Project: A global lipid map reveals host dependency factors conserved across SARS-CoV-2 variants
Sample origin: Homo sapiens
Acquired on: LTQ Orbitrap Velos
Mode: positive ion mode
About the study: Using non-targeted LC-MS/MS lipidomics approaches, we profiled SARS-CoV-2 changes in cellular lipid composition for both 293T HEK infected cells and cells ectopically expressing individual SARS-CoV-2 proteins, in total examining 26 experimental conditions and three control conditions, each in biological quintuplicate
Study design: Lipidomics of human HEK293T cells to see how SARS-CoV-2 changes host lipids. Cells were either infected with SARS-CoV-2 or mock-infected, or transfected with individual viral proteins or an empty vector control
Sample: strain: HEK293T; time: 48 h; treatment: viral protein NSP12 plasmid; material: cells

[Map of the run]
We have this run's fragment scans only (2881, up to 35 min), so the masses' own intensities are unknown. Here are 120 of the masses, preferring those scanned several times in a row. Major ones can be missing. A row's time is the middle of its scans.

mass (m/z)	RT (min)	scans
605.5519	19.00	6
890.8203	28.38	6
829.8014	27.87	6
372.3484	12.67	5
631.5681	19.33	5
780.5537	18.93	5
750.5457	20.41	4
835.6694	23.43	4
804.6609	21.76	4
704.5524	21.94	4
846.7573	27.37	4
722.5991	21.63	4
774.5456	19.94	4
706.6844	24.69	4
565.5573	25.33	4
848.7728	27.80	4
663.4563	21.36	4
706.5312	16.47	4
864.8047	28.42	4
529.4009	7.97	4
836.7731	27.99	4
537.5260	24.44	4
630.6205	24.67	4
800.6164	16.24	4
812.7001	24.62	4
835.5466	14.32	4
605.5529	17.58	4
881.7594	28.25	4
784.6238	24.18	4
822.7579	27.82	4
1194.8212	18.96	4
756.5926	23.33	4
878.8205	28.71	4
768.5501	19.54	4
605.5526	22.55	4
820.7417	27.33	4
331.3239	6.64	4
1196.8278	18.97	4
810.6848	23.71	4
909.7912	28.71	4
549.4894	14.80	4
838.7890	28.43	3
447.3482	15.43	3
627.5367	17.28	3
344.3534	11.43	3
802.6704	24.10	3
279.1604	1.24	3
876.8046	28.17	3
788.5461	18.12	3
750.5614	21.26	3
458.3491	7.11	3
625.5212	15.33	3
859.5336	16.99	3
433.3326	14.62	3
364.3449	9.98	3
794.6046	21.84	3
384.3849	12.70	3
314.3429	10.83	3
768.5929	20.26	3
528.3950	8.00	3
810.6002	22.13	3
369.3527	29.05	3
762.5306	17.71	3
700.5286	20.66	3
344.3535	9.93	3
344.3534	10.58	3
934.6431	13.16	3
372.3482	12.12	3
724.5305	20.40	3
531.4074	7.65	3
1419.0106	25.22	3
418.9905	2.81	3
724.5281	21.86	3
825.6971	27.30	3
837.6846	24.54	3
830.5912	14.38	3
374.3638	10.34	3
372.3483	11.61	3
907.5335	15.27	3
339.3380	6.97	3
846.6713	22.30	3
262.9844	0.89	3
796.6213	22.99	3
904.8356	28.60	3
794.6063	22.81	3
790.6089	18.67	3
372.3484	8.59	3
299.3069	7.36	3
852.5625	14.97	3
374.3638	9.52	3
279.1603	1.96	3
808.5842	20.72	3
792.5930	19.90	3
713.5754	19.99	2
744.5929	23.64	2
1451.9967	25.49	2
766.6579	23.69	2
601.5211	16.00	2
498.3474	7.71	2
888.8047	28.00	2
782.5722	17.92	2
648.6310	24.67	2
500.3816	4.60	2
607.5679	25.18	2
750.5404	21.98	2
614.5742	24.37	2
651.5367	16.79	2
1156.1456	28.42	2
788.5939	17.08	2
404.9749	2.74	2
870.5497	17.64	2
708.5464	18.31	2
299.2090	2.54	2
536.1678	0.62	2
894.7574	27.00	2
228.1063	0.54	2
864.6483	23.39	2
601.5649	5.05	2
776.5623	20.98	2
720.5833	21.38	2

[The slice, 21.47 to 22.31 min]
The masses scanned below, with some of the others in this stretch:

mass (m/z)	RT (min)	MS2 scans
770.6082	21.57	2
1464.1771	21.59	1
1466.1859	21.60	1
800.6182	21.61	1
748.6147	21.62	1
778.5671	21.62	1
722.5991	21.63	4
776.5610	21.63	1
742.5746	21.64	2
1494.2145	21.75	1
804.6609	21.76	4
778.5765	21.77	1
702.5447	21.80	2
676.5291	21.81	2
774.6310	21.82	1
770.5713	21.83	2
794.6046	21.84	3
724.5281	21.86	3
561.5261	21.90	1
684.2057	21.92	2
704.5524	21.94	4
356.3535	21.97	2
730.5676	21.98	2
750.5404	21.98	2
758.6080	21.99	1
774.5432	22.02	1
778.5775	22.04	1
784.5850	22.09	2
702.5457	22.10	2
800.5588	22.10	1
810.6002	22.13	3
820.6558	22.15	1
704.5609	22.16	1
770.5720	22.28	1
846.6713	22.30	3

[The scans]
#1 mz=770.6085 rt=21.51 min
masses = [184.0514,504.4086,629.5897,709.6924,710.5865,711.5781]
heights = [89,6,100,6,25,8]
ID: Likely the lipid PC O-36:3 (C44H84NO7P, [M+H]+). A better scan would help confirm this.
Fragment ions:
m/z 629.5897 C42H77O3+
m/z 710.5865 C42H81NO5P+

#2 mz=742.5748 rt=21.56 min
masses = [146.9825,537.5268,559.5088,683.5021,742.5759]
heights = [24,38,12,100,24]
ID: Tentative composition C40H82NNaO7P+. Likely class: Glycerophospholipids. A better scan would help confirm this.
Fragment ions:
m/z 146.9825 C2H5NaO4P+
m/z 537.5268 C35H69O3+
m/z 559.5088 C35H68NaO3+
m/z 683.5021 C37H73NaO7P+
m/z 742.5759 C40H82NNaO7P+ precursor

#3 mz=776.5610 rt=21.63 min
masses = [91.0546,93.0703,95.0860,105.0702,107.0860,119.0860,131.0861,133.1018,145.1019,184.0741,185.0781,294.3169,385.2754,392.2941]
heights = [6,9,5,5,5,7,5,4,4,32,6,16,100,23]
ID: Ion formula C45H79NO7P+; adduct and structure open.
Fragment ions:
m/z 91.0546 C7H7+
m/z 93.0703 C7H9+
m/z 95.0860 C7H11+
m/z 105.0702 C8H9+
m/z 107.0860 C8H11+
m/z 119.0860 C9H11+
m/z 131.0861 C10H11+
m/z 133.1018 C10H13+
m/z 145.1019 C11H13+
m/z 184.0741 C5H15NO4P+
m/z 294.3169 C20H40N+
m/z 385.2754 C25H37O3+
m/z 392.2941 C20H43NO4P+

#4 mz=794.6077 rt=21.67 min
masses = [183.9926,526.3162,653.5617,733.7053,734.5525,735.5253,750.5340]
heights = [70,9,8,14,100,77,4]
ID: Tentative composition C46H85NO7P+. A better scan would help confirm this.
Fragment ions:
m/z 183.9926 C7H5O4P+•
m/z 734.5525 C43H77NO6P+

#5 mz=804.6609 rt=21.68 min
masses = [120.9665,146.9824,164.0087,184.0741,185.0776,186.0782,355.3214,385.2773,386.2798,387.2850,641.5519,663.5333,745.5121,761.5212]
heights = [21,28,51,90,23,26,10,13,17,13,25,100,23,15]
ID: Formula: undetermined. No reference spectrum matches.

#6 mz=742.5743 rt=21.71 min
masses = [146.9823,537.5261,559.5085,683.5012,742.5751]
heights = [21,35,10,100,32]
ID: Ion C40H82NNaO7P+, likely [M+Na]+ of C40H82NO7P; structure open. Likely class: Glycerophospholipids.
Fragment ions:
m/z 146.9823 C2H5NaO4P+
m/z 537.5261 C35H69O3+
m/z 559.5085 C35H68NaO3+
m/z 683.5012 C37H73NaO7P+
m/z 742.5751 C40H82NNaO7P+ precursor

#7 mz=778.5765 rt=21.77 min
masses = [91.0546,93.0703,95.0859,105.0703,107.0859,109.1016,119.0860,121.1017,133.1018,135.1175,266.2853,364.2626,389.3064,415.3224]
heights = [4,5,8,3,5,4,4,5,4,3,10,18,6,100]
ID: Ion formula C45H81NO7P+; adduct and structure open.
Fragment ions:
m/z 93.0703 C7H9+
m/z 95.0859 C7H11+
m/z 107.0859 C8H11+
m/z 109.1016 C8H13+
m/z 119.0860 C9H11+
m/z 121.1017 C9H13+
m/z 266.2853 C18H36N+
m/z 364.2626 C18H39NO4P+
m/z 389.3064 C25H41O3+
m/z 415.3224 C27H43O3+

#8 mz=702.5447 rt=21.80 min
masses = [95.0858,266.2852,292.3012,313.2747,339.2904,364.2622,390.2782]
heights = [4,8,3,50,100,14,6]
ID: Ion formula C39H77NO7P+; adduct and structure open.
Fragment ions:
m/z 266.2852 C18H36N+
m/z 313.2747 C19H37O3+
m/z 339.2904 C21H39O3+
m/z 364.2622 C18H39NO4P+
m/z 390.2782 C20H41NO4P+

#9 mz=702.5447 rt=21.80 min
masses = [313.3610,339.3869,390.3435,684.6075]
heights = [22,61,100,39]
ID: Ion formula C39H77NO7P+; adduct and structure open. A better scan would help confirm this.

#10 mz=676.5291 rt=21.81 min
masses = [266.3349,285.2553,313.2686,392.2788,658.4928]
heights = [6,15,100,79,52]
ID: Tentative composition C37H75NO7P+.

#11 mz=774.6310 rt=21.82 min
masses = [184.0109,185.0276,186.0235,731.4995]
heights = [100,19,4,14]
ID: Tentative composition C44H87NO7P+. The selected precursor is its M+2 isotope peak.

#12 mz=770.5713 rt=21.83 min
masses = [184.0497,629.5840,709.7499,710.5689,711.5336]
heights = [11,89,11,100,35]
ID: Ion formula C43H81NO8P+; adduct and structure open. A better scan would help confirm this.

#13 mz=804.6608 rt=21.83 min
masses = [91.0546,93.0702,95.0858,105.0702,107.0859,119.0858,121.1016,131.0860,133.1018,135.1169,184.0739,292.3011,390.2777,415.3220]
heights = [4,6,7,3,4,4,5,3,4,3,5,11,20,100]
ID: Fragments with one fitting formula: 121.1016 C9H13+, 95.0858 C7H11+, 93.0702 C7H9+. Formula: undetermined. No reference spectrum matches.

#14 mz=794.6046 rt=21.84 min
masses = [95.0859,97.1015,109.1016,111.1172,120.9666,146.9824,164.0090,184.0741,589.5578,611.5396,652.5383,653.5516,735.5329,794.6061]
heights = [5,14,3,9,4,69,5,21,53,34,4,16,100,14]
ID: A weak lead: PC O-36:2, C44H86NO7P, [M+Na]+.
Fragment ions:
m/z 95.0859 C7H11+
m/z 97.1015 C7H13+
m/z 111.1172 C8H15+
m/z 146.9824 C2H5NaO4P+
m/z 164.0090 C2H8NNaO4P+
m/z 589.5578 C39H73O3+
m/z 611.5396 C39H72NaO3+
m/z 735.5329 C41H77NaO7P+
m/z 794.6061 C44H86NNaO7P+ precursor

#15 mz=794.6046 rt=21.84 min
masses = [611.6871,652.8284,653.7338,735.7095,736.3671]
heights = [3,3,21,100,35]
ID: Ion formula C44H86NNaO7P+; adduct and structure open. A better scan would help confirm this. Some main peaks are unassigned, so the spectrum may be mixed.

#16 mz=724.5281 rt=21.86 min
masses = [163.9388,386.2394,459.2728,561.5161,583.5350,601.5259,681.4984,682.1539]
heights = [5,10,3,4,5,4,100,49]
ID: Ion formula C39H76NNaO7P+; adduct and structure open. A better scan would help confirm this. Some main peaks are unassigned, so the spectrum may be mixed.

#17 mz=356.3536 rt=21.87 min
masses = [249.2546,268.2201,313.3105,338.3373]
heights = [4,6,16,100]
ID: Ion formula C22H46NO2+; adduct and structure open. Some main peaks are unassigned, so the spectrum may be mixed.

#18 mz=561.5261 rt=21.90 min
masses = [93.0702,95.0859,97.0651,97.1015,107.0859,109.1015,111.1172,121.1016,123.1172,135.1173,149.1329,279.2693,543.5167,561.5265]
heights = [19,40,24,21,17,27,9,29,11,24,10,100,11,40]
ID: Tentative composition C37H69O3+.
Fragment ions:
m/z 93.0702 C7H9+
m/z 95.0859 C7H11+
m/z 97.0651 C6H9O+
m/z 97.1015 C7H13+
m/z 107.0859 C8H11+
m/z 109.1015 C8H13+
m/z 111.1172 C8H15+
m/z 121.1016 C9H13+
m/z 123.1172 C9H15+
m/z 135.1173 C10H15+
m/z 149.1329 C11H17+
m/z 279.2693 C19H35O+
m/z 543.5167 C37H67O2+
m/z 561.5265 C37H69O3+ precursor

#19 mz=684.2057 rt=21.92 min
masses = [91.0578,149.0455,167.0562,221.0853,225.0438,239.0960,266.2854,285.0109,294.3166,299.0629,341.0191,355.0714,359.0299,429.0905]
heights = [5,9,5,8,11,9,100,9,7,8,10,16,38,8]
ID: Reads as siloxane background ion.

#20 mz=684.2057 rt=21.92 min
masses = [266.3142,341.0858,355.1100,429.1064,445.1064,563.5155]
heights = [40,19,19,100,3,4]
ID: Reads as siloxane background ion. A better scan would help confirm this.

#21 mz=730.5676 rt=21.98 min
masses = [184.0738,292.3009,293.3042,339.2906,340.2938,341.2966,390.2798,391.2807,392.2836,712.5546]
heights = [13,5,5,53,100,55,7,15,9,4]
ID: Tentative composition C41H79NO7P+. The selected precursor is its M+2 isotope peak.

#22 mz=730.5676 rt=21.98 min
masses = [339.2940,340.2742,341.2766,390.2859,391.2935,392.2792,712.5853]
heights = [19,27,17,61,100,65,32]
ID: Tentative composition C41H79NO7P+. The selected precursor is its M+2 isotope peak.

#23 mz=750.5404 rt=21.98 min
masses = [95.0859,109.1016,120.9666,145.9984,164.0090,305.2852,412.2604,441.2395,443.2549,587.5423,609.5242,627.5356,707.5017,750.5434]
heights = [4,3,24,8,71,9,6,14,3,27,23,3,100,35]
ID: Formula: undetermined. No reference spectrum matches. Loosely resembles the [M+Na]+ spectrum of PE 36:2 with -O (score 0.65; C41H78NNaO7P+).

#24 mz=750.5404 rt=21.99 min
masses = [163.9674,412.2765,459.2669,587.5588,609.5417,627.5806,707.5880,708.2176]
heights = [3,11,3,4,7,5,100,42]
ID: Tentative composition C41H78NNaO7P+. Another ion of the same compound would help confirm this. Some main peaks are unassigned, so the spectrum may be mixed.

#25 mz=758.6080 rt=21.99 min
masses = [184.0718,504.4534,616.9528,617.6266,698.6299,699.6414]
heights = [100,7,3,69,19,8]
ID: Tentative composition C43H85NO7P+.

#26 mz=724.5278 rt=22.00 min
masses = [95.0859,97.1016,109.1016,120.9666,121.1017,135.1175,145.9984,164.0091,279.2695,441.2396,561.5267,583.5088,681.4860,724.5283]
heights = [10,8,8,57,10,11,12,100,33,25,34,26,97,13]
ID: Ion C39H76NNaO7P+, likely [M+Na]+ of C39H76NO7P; structure open.
Fragment ions:
m/z 95.0859 C7H11+
m/z 97.1016 C7H13+
m/z 109.1016 C8H13+
m/z 121.1017 C9H13+
m/z 135.1175 C10H15+
m/z 145.9984 C2H6NNaO3P+
m/z 164.0091 C2H8NNaO4P+
m/z 279.2695 C19H35O+
m/z 441.2396 C21H39NaO6P+
m/z 561.5267 C37H69O3+
m/z 583.5088 C37H68NaO3+
m/z 681.4860 C37H71NaO7P+
m/z 724.5283 C39H76NNaO7P+ precursor

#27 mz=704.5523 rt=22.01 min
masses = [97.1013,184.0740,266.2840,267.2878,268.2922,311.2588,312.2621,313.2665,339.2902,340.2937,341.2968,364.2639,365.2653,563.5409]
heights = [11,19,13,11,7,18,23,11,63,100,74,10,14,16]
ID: Fragments with one fitting formula: 97.1013 C7H13+. Formula: undetermined. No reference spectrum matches.

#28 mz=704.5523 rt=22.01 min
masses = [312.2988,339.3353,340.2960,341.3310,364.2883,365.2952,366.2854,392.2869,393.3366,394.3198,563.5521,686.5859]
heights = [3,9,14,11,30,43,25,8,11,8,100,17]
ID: Tentative composition C39H77NO7P+. The selected precursor is its M+2 isotope peak.

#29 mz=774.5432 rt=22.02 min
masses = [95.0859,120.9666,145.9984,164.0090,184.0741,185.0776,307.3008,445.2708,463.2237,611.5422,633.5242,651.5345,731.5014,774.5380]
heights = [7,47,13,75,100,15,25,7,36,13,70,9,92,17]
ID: Formula only (level 4): ion C45H77NO7P+; adduct uncertain.
Fragment ions:
m/z 95.0859 C7H11+
m/z 184.0741 C5H15NO4P+
m/z 307.3008 C21H39O+
m/z 611.5422 C41H71O3+
m/z 774.5380 C45H77NO7P+ precursor

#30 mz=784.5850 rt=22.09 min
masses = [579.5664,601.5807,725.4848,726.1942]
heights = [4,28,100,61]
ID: Tentative composition C42H84NNaO8P+. A better scan would help confirm this. Some main peaks are unassigned, so the spectrum may be mixed.

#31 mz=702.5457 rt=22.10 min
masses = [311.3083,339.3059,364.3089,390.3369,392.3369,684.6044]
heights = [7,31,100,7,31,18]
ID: Ion formula C39H77NO7P+; adduct and structure open. A better scan would help confirm this.

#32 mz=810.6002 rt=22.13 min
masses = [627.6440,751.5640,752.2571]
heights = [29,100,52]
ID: Ion formula C44H86NNaO8P+; adduct and structure open. A better scan would help confirm this.
Fragment ions:
m/z 627.6440 C42H84NaO+
m/z 751.5640 C42H81NaO7P+

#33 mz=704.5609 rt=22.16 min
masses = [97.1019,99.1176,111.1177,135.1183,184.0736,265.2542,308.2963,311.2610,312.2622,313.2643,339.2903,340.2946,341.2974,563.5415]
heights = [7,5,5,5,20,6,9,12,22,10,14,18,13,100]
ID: Ion formula C39H79NO7P+; adduct and structure open.
Fragment ions:
m/z 97.1019 C7H13+
m/z 99.1176 C7H15+
m/z 111.1177 C8H15+
m/z 135.1183 C10H15+
m/z 184.0736 C5H15NO4P+
m/z 265.2542 C18H33O+
m/z 308.2963 C20H38NO+
m/z 311.2610 C22H33N+•
m/z 339.2903 C21H39O3+
m/z 563.5415 C37H71O3+

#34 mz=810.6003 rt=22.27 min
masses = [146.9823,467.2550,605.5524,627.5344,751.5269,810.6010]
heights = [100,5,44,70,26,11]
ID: Ion formula C44H86NNaO8P+; adduct and structure open. A better scan would help confirm this.
Fragment ions:
m/z 146.9823 C2H5NaO4P+
m/z 467.2550 C23H41NaO6P+
m/z 605.5524 C39H73O4+
m/z 627.5344 C39H72NaO4+
m/z 751.5269 C41H77NaO8P+
m/z 810.6010 C44H86NNaO8P+ precursor

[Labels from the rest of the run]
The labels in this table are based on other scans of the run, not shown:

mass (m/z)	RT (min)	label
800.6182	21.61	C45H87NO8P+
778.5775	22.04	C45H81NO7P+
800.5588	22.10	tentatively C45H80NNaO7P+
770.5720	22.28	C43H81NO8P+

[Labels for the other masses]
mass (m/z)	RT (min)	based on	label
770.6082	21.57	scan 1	likely PC O-36:3, C44H84NO7P [M+H]+
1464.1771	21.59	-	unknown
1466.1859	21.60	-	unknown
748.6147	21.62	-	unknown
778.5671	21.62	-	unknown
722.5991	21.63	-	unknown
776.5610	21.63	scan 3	C45H79NO7P+
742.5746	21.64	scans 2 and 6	probably C40H82NO7P [M+Na]+
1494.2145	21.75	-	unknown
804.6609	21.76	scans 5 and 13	unknown
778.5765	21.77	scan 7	C45H81NO7P+
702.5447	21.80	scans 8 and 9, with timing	probably [M+H]+ of the molecule that gives 724.5281 (C39H76NO7P)
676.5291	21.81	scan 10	tentatively C37H75NO7P+
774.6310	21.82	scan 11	perhaps an isotope peak of C44H87NO7P+
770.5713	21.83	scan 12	probably C43H81NO8P+
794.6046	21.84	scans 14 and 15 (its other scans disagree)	tentatively PC O-36:2, C44H86NO7P [M+Na]+
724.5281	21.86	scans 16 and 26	probably C39H76NO7P [M+Na]+
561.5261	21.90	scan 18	tentatively C37H69O3+
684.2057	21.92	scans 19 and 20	probably a siloxane background ion
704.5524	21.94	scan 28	perhaps an isotope peak of C39H77NO7P+
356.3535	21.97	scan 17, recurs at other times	probably C22H46NO2+ (the spectrum may be mixed) (perhaps background, or a peak's tail)
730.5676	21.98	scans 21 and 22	perhaps an isotope peak of C41H79NO7P+
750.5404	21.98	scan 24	tentatively C41H78NNaO7P+ (the spectrum may be mixed)
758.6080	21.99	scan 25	tentatively C43H85NO7P+
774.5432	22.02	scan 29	C45H77NO7P+
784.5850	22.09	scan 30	tentatively C42H84NNaO8P+ (the spectrum may be mixed)
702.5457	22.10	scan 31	probably C39H77NO7P+
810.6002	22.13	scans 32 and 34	probably C44H86NNaO8P+
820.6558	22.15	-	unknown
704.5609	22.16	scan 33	C39H79NO7P+
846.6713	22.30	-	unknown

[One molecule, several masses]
- At 21.86 min, 2 masses probably come from one molecule, C39H76NO7P: 724.5281 [M+Na]+ and 702.5447 [M+H]+.